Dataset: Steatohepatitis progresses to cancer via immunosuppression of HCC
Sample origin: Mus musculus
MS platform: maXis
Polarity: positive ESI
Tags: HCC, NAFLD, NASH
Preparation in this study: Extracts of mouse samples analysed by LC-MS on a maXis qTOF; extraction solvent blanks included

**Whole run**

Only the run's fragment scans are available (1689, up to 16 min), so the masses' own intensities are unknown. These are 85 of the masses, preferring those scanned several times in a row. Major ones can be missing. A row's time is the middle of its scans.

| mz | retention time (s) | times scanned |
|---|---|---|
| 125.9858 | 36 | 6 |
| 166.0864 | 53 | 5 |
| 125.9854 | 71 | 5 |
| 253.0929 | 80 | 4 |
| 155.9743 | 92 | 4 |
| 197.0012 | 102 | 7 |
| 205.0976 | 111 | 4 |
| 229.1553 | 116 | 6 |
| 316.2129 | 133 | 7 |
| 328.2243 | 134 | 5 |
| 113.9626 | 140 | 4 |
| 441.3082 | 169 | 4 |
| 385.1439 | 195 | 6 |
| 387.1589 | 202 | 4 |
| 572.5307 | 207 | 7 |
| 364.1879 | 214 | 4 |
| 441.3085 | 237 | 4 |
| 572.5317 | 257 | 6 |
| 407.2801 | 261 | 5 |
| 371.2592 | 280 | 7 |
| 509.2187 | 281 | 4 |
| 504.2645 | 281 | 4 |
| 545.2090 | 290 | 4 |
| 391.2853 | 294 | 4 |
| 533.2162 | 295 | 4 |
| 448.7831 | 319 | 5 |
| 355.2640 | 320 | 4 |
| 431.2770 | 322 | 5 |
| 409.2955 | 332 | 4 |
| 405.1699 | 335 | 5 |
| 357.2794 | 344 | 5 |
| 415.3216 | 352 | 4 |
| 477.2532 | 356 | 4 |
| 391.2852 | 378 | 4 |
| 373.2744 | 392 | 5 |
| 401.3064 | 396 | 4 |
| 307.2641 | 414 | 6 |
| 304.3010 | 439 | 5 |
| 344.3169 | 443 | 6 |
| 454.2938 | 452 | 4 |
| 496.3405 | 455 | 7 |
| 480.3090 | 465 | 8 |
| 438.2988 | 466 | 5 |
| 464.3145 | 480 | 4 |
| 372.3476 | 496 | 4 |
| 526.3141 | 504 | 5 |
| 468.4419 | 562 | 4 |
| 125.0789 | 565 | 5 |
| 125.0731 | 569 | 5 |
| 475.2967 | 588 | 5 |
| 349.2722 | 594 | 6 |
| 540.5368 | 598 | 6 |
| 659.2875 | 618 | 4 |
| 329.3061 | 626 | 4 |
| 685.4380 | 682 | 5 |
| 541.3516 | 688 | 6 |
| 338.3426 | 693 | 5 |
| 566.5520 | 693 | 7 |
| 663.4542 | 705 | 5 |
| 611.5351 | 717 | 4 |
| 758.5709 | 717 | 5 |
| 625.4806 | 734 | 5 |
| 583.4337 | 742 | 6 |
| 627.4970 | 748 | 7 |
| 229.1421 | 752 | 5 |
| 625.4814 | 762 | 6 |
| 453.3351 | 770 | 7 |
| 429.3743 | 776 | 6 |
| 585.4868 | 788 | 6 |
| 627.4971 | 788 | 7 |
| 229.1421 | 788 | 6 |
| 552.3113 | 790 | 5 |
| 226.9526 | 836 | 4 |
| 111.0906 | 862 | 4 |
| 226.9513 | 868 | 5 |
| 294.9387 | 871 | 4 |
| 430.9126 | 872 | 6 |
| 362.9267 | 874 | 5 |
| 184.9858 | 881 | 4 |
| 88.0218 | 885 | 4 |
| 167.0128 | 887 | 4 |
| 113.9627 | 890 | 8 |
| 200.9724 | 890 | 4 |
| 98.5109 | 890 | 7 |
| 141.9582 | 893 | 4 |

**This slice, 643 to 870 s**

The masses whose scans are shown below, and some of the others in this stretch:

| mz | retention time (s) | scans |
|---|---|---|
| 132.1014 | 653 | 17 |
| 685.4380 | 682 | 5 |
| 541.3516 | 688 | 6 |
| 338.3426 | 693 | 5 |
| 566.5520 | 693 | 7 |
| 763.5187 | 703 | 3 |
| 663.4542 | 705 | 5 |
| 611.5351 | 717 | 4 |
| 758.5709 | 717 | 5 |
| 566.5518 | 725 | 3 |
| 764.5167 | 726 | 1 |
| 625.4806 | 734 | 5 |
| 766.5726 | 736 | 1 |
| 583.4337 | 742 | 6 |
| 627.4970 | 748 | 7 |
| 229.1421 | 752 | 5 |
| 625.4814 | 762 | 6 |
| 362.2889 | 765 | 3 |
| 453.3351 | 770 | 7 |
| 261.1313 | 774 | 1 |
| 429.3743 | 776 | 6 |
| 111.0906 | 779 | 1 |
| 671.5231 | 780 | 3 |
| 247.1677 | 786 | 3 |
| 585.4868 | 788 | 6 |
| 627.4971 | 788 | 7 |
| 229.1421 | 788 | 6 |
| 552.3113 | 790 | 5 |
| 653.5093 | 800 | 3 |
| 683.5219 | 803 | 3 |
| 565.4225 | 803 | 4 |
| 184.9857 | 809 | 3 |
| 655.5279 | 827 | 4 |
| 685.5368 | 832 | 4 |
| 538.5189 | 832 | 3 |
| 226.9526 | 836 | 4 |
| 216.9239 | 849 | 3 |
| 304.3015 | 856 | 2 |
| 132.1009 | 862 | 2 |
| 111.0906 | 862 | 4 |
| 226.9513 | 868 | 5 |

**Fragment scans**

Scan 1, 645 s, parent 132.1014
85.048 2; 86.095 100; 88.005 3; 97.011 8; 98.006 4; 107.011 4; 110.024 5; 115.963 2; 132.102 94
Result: [M+H]+ of C6H13NO2; a weak lead is Leucine, CC(C)CC(N)C(=O)O or something close to it.
Fragment ions: 86.095: C5H12N+ | 132.102: precursor

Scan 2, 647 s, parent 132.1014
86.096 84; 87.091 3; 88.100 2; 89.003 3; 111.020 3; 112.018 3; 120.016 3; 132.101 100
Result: [M+H]+ of C6H13NO2; a weak lead is Leucine, CC(C)CC(N)C(=O)O or something close to it. Class: Carboxylic acids and derivatives.
Fragment ions: 86.096: C5H12N+ | 132.101: precursor

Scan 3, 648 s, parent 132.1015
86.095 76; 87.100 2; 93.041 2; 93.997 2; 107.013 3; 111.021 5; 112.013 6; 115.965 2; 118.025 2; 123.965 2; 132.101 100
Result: C6H14NO2+; most likely C6H13NO2 as [M+H]+. No structure assigned. Class: Carboxylic acids and derivatives. This scan alone may not settle the call.
Chance of each structure for C6H13NO2 [M+H]+: Leucine, CC(C)CC(N)C(=O)O, p=47% | Isoleucine, CCC(C)C(N)C(=O)O, p=6% | something else, p=47%
Fragment ions: 86.095: C5H12N+ | 132.101: precursor

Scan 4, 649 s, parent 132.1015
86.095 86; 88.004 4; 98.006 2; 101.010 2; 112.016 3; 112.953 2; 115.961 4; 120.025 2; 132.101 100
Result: [M+H]+ of C6H13NO2; a weak lead is Leucine, CC(C)CC(N)C(=O)O or something close to it. Class: Carboxylic acids and derivatives.
Fragment ions: 86.095: C5H12N+ | 132.101: precursor

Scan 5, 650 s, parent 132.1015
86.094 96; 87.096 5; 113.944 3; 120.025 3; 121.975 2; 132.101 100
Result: The ion is C6H14NO2+.

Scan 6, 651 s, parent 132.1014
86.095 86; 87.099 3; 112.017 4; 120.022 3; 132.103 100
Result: The ion is C6H14NO2+. This scan alone may not settle the call.

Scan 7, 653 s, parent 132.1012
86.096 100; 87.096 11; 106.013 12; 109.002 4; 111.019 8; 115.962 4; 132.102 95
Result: C6H14NO2+; most likely C6H13NO2 as [M+H]+. No structure assigned. Class: Carboxylic acids and derivatives. This scan alone may not settle the call.
Chance of each structure for C6H13NO2 [M+H]+: Leucine, CC(C)CC(N)C(=O)O, p=47% | Isoleucine, CCC(C)C(N)C(=O)O, p=6% | something else, p=47%
Fragment ions: 86.096: C5H12N+ | 132.102: precursor

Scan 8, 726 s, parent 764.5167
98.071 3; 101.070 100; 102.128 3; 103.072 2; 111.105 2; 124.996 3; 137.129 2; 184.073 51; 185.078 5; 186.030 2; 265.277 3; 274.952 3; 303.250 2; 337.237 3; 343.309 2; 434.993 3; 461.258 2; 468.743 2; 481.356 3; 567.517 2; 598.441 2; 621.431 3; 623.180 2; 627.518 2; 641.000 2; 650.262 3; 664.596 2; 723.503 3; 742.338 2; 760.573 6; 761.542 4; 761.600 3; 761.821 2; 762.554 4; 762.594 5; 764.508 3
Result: The ion is C43H75NO8P+.

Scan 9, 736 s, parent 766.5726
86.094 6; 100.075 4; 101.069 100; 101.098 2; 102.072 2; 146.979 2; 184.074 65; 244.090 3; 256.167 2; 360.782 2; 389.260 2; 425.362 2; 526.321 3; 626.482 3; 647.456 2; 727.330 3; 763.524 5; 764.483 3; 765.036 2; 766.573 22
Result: The ion is C44H81NO7P+.

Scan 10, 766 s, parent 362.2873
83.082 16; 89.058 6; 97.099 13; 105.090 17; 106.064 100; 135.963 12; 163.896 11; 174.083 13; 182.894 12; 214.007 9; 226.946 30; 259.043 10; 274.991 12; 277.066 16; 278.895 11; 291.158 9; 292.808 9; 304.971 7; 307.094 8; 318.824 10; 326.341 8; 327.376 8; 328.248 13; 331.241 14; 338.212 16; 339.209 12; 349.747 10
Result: Low-mass fragments fit 105.090 C5H13O2+, 89.058 C4H9O2+. No confident formula. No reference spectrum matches.

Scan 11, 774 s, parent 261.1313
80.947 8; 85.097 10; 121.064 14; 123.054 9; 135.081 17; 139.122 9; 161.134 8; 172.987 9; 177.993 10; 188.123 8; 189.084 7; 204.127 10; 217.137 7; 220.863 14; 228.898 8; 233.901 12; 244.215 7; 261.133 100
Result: Tentative composition C12H21O6+. May be an in-source fragment.

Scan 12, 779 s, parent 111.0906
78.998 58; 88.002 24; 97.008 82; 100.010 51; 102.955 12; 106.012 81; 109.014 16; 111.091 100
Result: Tentative composition C6H11N2+. Some main peaks are unassigned, so the spectrum may be mixed.

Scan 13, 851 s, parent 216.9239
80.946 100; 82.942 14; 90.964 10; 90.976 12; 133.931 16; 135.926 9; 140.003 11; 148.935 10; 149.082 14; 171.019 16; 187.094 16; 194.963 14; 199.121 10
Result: Likely salt cluster ion: C2H2O4ClNa4+. This scan alone may not settle the call.

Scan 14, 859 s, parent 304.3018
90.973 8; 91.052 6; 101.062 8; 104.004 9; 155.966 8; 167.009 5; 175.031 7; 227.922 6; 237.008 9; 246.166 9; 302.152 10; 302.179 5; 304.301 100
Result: Tentative composition C21H38N+. This scan alone may not settle the call.

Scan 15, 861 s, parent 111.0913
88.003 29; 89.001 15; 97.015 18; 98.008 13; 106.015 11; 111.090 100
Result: Tentative composition C6H11N2+.

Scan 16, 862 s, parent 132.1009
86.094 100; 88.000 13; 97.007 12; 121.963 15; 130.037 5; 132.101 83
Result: Tentative composition C6H14NO2+. This scan alone may not settle the call.

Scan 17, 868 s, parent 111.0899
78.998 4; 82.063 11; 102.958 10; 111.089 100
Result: Tentative composition C4H12N2Na+.

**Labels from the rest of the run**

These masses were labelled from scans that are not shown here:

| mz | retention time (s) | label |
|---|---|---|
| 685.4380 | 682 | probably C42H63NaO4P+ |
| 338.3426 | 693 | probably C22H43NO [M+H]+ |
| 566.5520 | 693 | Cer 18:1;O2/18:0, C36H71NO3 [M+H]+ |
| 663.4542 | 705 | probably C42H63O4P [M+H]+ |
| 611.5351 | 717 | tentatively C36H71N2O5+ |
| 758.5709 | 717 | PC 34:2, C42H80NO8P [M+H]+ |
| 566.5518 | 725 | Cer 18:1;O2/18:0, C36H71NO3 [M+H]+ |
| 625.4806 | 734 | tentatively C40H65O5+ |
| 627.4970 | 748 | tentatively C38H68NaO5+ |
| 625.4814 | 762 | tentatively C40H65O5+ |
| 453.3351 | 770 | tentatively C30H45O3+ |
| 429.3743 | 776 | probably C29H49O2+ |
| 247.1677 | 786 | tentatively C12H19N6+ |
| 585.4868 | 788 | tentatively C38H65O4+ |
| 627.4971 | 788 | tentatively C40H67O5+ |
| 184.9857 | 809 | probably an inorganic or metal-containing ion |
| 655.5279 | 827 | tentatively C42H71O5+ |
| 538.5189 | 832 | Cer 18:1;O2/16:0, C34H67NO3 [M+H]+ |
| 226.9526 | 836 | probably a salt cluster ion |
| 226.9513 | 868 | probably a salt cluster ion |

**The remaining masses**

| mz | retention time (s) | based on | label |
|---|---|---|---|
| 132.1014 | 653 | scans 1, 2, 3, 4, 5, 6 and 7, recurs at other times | tentatively Leucine or an isomer, C6H13NO2 [M+H]+ (perhaps background, or a peak's tail) |
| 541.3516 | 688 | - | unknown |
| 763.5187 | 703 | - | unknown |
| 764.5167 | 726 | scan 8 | probably C43H75NO8P+ |
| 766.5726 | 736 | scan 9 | probably C44H81NO7P+ |
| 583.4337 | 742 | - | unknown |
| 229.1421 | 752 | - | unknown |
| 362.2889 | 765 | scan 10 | unknown |
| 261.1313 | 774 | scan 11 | tentatively C12H21O6+ |
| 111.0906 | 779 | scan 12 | tentatively C6H11N2+ (the spectrum may be mixed) |
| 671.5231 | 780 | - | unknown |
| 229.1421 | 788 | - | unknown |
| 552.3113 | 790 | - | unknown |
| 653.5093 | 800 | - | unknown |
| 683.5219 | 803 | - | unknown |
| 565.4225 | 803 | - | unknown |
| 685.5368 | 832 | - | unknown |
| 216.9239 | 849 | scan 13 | probably a salt cluster ion |
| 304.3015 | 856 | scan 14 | tentatively C21H38N+ |
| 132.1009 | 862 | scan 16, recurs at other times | tentatively C6H14NO2+ (perhaps background, or a peak's tail) |
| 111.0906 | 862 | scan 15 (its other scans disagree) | tentatively C6H11N2+ |